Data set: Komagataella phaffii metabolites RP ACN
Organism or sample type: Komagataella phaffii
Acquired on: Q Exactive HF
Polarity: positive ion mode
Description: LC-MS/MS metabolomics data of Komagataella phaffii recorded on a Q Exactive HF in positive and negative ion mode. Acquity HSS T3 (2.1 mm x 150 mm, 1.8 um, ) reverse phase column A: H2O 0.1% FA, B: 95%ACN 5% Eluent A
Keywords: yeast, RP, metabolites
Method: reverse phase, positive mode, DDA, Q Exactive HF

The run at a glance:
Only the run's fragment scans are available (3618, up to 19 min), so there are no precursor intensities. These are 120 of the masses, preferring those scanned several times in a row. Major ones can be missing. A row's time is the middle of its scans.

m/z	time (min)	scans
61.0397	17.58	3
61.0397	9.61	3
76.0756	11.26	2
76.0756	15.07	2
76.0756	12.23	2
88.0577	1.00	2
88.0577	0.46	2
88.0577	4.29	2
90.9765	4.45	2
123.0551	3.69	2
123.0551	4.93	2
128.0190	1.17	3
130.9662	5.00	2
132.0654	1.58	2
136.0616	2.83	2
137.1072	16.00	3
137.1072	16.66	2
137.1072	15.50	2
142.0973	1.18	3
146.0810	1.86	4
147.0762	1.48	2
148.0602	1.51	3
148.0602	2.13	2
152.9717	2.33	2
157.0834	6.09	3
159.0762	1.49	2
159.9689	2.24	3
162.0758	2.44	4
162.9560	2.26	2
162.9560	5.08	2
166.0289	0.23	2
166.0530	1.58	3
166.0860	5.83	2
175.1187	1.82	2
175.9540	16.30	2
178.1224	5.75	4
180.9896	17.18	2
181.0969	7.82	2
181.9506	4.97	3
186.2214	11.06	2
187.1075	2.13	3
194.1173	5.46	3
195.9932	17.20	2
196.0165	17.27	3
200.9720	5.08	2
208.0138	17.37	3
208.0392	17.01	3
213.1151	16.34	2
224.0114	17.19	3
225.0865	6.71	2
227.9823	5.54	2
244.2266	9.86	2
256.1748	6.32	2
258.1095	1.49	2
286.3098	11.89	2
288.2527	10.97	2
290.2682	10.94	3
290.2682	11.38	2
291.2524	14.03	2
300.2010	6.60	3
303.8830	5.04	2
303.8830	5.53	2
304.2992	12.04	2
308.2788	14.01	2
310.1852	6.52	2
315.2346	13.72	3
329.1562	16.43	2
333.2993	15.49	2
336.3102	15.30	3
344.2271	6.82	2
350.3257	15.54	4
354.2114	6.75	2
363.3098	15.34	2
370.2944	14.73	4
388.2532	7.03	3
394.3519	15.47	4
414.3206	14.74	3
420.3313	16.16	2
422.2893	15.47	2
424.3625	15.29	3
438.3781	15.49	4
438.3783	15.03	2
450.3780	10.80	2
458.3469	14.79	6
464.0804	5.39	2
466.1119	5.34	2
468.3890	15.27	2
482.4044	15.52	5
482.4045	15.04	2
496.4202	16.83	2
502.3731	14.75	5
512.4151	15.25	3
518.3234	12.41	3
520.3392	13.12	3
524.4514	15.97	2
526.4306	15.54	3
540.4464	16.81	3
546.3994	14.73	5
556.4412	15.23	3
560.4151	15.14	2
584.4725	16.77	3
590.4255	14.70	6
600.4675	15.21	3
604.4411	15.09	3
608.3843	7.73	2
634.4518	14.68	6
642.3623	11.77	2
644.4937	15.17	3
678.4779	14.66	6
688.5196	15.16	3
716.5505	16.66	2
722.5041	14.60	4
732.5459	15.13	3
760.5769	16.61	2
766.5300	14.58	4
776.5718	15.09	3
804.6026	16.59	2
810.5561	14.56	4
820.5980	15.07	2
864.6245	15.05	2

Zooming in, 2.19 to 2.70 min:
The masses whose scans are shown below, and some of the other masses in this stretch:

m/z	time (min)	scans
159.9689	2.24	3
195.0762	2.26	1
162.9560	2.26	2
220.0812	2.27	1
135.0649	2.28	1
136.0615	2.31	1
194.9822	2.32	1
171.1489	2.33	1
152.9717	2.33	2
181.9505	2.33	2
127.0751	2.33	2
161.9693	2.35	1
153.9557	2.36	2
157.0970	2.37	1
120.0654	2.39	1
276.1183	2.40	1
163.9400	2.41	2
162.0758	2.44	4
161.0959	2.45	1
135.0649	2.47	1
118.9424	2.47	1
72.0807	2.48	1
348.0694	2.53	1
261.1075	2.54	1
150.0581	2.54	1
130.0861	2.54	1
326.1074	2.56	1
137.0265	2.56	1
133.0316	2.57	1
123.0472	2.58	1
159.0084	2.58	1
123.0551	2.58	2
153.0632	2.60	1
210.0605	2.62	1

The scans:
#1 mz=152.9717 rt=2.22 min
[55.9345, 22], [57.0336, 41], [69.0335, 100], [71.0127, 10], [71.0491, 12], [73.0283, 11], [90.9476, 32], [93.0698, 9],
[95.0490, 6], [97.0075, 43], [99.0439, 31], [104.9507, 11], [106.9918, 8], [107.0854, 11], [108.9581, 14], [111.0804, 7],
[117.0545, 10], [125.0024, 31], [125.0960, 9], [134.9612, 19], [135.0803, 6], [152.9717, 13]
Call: Mass differences fit H2O to 134.9612.

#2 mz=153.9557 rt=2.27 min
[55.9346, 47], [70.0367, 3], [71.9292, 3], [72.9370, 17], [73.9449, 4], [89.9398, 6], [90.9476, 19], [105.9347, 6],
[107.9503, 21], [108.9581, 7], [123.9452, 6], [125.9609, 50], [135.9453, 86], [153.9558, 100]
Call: Reads as iron adduct ion (FeC2H5NO2Na+).

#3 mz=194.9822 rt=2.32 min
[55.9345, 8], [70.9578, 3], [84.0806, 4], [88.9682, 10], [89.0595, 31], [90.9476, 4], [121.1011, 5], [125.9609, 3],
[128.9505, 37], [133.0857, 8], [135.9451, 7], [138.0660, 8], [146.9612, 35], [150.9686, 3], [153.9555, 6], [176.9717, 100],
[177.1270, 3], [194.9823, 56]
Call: Likely inorganic or metal-containing ion.

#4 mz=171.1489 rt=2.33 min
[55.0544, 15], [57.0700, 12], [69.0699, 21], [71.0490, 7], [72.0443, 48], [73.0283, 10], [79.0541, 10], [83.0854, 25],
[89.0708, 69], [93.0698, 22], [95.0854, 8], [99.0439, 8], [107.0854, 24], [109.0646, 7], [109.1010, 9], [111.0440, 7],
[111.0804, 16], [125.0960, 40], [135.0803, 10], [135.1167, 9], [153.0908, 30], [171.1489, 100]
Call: C9H19N2O+; most likely C9H18N2O as [M+H]+. No structure assigned.
Annotated peaks: m/z 55.0544 C4H7+; m/z 57.0700 C4H9+; m/z 69.0699 C5H9+; m/z 71.0490 C4H7O+; m/z 72.0443 C3H6NO+ (loss of C6H13N); m/z 79.0541 C6H7+; m/z 83.0854 C6H11+ (loss of C3H8N2O); m/z 89.0708 C3H9N2O+ (loss of C6H10); m/z 93.0698 C7H9+; m/z 95.0854 C7H11+ (loss of C2H8N2O); m/z 107.0854 C8H11+; m/z 109.1010 C8H13+ (loss of CH6N2O); m/z 111.0804 C7H11O+ (loss of C2H8N2); m/z 125.0960 C8H13O+ (loss of CH6N2); m/z 171.1489 precursor
Ranked candidates for C9H18N2O [M+H]+: 0.11 3-Cyclohexyl-1,1-dimethylurea, CN(C)C(=O)NC1CCCCC1; 0.89 not listed

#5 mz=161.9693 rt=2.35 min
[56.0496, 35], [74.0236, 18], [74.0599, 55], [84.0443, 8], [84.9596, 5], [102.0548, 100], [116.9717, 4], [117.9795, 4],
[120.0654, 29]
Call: Likely inorganic or metal-containing ion. A better scan would help confirm this.

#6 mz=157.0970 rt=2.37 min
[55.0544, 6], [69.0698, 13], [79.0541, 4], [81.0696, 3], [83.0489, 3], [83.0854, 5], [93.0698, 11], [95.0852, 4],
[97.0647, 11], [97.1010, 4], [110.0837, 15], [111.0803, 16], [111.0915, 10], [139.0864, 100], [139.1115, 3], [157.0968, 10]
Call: C7H13N2O2+; most likely C7H12N2O2 as [M+H]+. No structure assigned.
Annotated peaks: m/z 55.0544 C4H7+; m/z 69.0698 C5H9+ (loss of C2H4N2O2); m/z 79.0541 C6H7+ (loss of CH6N2O2); m/z 83.0854 C6H11+ (loss of CH2N2O2); m/z 97.0647 C6H9O+ (loss of CH4N2O); m/z 111.0915 C6H11N2+ (loss of CH2O2); m/z 139.0864 C7H11N2O+ (loss of H2O); m/z 157.0968 precursor

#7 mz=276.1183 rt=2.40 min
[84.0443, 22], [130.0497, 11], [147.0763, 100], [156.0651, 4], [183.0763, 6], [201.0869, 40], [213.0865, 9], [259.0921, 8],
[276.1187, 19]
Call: Ion formula C10H18N3O6+; adduct and structure open. Class: Carboxylic acids and derivatives.
Annotated peaks: m/z 84.0443 C4H6NO+; m/z 130.0497 C5H8NO3+; m/z 147.0763 C5H11N2O3+; m/z 156.0651 C7H10NO3+; m/z 183.0763 C8H11N2O3+ (loss of C2H7NO3); m/z 201.0869 C8H13N2O4+ (loss of C2H5NO2); m/z 213.0865 C9H13N2O4+ (loss of CH5NO2); m/z 259.0921 C10H15N2O6+ (loss of NH3); m/z 276.1187 precursor

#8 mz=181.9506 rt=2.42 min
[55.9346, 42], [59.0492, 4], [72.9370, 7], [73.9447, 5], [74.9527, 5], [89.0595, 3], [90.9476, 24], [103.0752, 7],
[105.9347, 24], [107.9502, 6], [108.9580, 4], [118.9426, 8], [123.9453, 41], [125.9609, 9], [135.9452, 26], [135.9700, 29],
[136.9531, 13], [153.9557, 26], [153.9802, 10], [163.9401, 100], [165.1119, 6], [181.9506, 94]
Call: Likely inorganic or metal-containing ion.

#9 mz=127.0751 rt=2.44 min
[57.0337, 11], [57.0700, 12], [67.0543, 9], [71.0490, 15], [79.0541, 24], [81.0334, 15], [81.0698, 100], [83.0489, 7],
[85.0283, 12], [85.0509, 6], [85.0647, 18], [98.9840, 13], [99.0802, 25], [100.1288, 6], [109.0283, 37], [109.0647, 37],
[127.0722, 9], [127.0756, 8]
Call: Ion formula C7H11O2+; adduct and structure open.
Annotated peaks: m/z 57.0337 C3H5O+ (loss of C4H6O); m/z 57.0700 C4H9+ (loss of C3H2O2); m/z 67.0543 C5H7+ (loss of C2H4O2); m/z 71.0490 C4H7O+ (loss of C3H4O); m/z 79.0541 C6H7+ (loss of CH4O2); m/z 81.0334 C5H5O+ (loss of C2H6O); m/z 81.0698 C6H9+ (loss of CH2O2); m/z 83.0489 C5H7O+ (loss of C2H4O); m/z 85.0283 C4H5O2+ (loss of C3H6); m/z 85.0647 C5H9O+ (loss of C2H2O); m/z 99.0802 C6H11O+ (loss of CO); m/z 109.0647 C7H9O+ (loss of H2O); m/z 127.0756 precursor

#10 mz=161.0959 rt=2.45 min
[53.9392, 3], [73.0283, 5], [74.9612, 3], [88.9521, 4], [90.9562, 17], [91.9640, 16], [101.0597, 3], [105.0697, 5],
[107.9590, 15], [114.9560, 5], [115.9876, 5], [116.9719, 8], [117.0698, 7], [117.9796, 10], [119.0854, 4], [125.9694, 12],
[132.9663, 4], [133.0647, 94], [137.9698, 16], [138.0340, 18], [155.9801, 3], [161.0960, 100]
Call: Ion formula C11H13O+; adduct and structure open.

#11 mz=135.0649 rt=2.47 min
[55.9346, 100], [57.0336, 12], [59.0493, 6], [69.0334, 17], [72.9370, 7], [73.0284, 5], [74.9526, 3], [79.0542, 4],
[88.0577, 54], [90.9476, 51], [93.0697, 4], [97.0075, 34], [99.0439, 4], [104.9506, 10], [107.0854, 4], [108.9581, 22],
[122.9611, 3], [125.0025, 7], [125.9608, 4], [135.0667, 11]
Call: C5H11O4+; most likely C5H10O4 as [M+H]+. No structure assigned. Some main peaks are unassigned, so the spectrum may be mixed.

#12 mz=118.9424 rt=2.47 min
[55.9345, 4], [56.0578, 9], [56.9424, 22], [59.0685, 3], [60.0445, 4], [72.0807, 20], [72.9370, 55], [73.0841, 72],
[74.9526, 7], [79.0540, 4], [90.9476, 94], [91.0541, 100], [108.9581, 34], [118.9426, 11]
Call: Likely inorganic or metal-containing ion.

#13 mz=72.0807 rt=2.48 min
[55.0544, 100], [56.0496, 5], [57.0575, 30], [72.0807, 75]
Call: Ion formula C4H10N+; adduct and structure open.
Annotated peaks: m/z 55.0544 C4H7+ (loss of NH3); m/z 56.0496 C3H6N+ (loss of CH4); m/z 72.0807 precursor

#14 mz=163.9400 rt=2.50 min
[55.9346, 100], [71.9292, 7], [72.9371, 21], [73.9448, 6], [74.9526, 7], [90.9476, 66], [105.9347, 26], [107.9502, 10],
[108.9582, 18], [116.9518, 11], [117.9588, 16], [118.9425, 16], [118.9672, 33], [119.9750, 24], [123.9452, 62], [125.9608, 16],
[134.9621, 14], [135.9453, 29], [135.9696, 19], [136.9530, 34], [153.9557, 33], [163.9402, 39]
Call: Likely inorganic or metal-containing ion.

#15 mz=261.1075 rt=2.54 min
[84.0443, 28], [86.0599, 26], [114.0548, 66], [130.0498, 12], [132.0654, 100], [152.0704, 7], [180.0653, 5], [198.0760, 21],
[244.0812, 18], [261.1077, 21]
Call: C10H17N2O6+; most likely C10H16N2O6 as [M+H]+. No structure assigned. Class: Carboxylic acids and derivatives.
Annotated peaks: m/z 84.0443 C4H6NO+; m/z 86.0599 C4H8NO+; m/z 114.0548 C5H8NO2+; m/z 130.0498 C5H8NO3+; m/z 132.0654 C5H10NO3+; m/z 152.0704 C8H10NO2+; m/z 180.0653 C9H10NO3+; m/z 198.0760 C9H12NO4+ (loss of CH5NO2); m/z 244.0812 C10H14NO6+ (loss of NH3); m/z 261.1077 precursor
Ranked candidates for C10H16N2O6 [M+H]+: 0.09 NC(CCC(=O)NCC(=O)CCC(=O)O)C(=O)O (in silico); 0.06 NC(CCC(=O)NC(CCC=O)C(=O)O)C(=O)O; 0.03 NC(CCC(=O)NC(C=O)CCC(=O)O)C(=O)O (in silico); 0.82 not listed

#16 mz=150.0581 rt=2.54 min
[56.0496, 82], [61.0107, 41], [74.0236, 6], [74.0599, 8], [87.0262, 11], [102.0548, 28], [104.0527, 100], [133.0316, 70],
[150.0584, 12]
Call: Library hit: Methionine; C5H11NO2S; [M+H]+; CSCCC(N)C(=O)O. Isomers are not excluded. (Organic acids and derivatives > Carboxylic acids and derivatives).
Annotated peaks: m/z 56.0496 C3H6N+ (loss of C2H6O2S); m/z 61.0107 C2H5S+ (loss of C3H7NO2); m/z 74.0236 C2H4NO2+ (loss of C3H8S); m/z 74.0599 C3H8NO+ (loss of C2H4OS); m/z 87.0262 C4H7S+ (loss of CH5NO2); m/z 102.0548 C4H8NO2+ (loss of CH4S); m/z 104.0527 C4H10NS+ (loss of CH2O2); m/z 133.0316 C5H9O2S+ (loss of NH3); m/z 150.0584 precursor

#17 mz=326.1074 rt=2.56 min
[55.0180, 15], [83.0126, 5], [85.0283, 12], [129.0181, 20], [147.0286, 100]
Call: C11H20NO10+; most likely C11H16O10 as [M+NH4]+. No structure assigned.
Annotated peaks: m/z 55.0180 C3H3O+; m/z 83.0126 C4H3O2+; m/z 85.0283 C4H5O2+; m/z 129.0181 C5H5O4+; m/z 147.0286 C5H7O5+

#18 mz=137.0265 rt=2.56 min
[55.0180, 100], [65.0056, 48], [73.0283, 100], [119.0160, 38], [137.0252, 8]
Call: [M+H]+ of C4H8O3S, probably 3-methylsulfinylpropanoic acid, C[S+]([O-])CCC(=O)O. Class: Sulfoxides.
Annotated peaks: m/z 55.0180 C3H3O+; m/z 65.0056 CH5OS+ (loss of C3H4O2); m/z 73.0283 C3H5O2+ (loss of CH4OS); m/z 119.0160 C4H7O2S+ (loss of H2O); m/z 137.0252 precursor
Ranked candidates for C4H8O3S [M+H]+: 0.72 3-methylsulfinylpropanoic acid, C[S+]([O-])CCC(=O)O; 0.28 not listed

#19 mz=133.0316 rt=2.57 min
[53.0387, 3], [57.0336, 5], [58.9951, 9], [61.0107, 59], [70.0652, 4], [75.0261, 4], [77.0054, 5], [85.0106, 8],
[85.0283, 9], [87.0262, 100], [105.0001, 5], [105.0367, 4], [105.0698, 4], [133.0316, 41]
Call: Comes out with scan 16, and the two masses fit one molecule, C5H11NO2S, as [M+H]+ there and [M+H-NH3]+ here. So this ion is probably C5H9O2S+.
Annotated peaks: m/z 57.0336 C3H5O+ (loss of C2H4OS); m/z 58.9951 C2H3S+ (loss of C3H6O2); m/z 61.0107 C2H5S+ (loss of C3H4O2); m/z 75.0261 C3H7S+ (loss of C2H2O2); m/z 77.0054 C2H5OS+ (loss of C3H4O); m/z 85.0106 C4H5S+ (loss of CH4O2); m/z 85.0283 C4H5O2+ (loss of CH4S); m/z 87.0262 C4H7S+ (loss of CH2O2); m/z 105.0001 C3H5O2S+ (loss of C2H4); m/z 105.0367 C4H9OS+ (loss of CO); m/z 133.0316 precursor

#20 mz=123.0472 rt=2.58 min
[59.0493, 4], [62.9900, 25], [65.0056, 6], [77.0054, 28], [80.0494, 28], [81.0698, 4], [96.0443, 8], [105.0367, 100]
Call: Mass differences fit H2O to 105.0367, C2H6O to 77.0054. Tentative formulas, best first: C4H11O2S+, score 0.82. The first would be C4H10O2S as [M+H]+. If C4H11O2S+: peaks explained: 105.0367 C4H9OS+, 77.0054 C2H5OS+, 65.0056 CH5OS+, 62.9900 CH3OS+, 59.0493 C3H7O+.

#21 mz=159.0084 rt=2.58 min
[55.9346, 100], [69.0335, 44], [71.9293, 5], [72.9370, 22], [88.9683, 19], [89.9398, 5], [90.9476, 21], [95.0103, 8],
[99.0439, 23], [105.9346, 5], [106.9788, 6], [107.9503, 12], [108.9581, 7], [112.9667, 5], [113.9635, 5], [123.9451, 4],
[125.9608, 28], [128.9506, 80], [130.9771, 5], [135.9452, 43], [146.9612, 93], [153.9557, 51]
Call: Appears at about the same time as scan 18, and together they fit one molecule, C4H8O3S, as [M+H]+ there and [M+Na]+ here. So this ion is probably C4H8NaO3S+.

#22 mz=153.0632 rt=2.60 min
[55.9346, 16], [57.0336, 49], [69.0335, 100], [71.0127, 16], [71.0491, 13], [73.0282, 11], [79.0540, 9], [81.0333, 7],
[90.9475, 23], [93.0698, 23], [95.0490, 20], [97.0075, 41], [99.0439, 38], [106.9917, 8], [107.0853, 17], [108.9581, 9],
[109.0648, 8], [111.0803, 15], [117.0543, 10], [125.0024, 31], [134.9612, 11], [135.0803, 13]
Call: By mass alone: 99.0439 C5H7O2+, 73.0282 C3H5O2+, 71.0491 C4H7O+, 71.0127 C3H3O2+, 69.0335 C4H5O+, 57.0336 C3H5O+.

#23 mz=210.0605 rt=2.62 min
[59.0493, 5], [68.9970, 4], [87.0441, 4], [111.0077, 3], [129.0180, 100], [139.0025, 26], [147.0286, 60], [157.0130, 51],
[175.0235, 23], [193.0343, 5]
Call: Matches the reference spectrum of Citric acid. Formula C6H8O7, ion [M+NH4]+, structure OC(=O)CC(O)(CC(=O)O)C(=O)O. Regioisomers cannot be ruled out by MS2. Class: Organic acids and derivatives / Carboxylic acids and derivatives.
Annotated peaks: m/z 68.9970 C3HO2+; m/z 111.0077 C5H3O3+; m/z 129.0180 C5H5O4+; m/z 147.0286 C5H7O5+ (loss of CH5NO2); m/z 157.0130 C6H5O5+ (loss of 2 H2O + NH3); m/z 175.0235 C6H7O6+ (loss of H2O + NH3); m/z 193.0343 C6H9O7+ (loss of NH3)

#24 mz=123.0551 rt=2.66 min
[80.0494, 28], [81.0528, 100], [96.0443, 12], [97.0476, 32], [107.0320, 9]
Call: Ion formula C6H7N2O+; adduct and structure open. Some main peaks are unassigned, so the spectrum may be mixed.

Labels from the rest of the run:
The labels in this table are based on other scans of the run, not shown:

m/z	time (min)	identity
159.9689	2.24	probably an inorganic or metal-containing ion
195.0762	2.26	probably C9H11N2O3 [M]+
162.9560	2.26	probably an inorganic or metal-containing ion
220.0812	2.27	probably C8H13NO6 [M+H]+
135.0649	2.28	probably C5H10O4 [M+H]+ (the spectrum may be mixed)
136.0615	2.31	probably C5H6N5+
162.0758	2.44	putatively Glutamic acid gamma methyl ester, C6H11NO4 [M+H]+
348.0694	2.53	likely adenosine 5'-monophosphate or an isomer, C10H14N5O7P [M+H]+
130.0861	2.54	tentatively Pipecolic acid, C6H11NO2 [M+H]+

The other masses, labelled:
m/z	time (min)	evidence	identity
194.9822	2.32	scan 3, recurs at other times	probably an inorganic or metal-containing ion (perhaps background, or a peak's tail)
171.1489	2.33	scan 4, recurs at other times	probably C9H18N2O [M+H]+ (perhaps background, or a peak's tail)
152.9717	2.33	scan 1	unknown
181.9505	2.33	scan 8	probably an inorganic or metal-containing ion
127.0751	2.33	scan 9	C7H11O2+
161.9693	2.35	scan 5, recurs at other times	probably an inorganic or metal-containing ion (perhaps background, or a peak's tail)
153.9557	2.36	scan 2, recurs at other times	probably an iron adduct ion (perhaps background, or a peak's tail)
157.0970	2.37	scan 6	probably C7H12N2O2 [M+H]+
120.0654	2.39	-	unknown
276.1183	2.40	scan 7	C10H18N3O6+
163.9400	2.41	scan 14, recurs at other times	probably an inorganic or metal-containing ion (perhaps background, or a peak's tail)
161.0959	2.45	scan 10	probably C11H13O+
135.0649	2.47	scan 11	probably C5H10O4 [M+H]+ (the spectrum may be mixed)
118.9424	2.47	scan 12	probably an inorganic or metal-containing ion
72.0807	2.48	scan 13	C4H10N+
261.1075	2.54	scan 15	probably C10H16N2O6 [M+H]+
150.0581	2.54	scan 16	putatively Methionine, C5H11NO2S [M+H]+
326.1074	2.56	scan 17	probably C11H16O10 [M+NH4]+
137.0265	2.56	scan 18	likely 3-methylsulfinylpropanoic acid, C4H8O3S [M+H]+
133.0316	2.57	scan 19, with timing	probably [M+H-NH3]+ of the molecule that gives 150.0581 (putatively Methionine)
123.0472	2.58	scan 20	unknown
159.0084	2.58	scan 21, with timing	probably [M+Na]+ of the molecule that gives 137.0265 (likely 3-methylsulfinylpropanoic acid)
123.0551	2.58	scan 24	probably C6H7N2O+ (the spectrum may be mixed)
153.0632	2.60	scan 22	unknown
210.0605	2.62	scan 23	putatively Citric acid, C6H8O7 [M+NH4]+

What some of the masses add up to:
- At 2.54 min, 2 masses probably come from one molecule, putatively Methionine (C5H11NO2S): 150.0581 [M+H]+ and 133.0316 [M+H-NH3]+.
- At 2.56 min, 2 masses probably come from one molecule, likely 3-methylsulfinylpropanoic acid (C4H8O3S): 137.0265 [M+H]+ and 159.0084 [M+Na]+.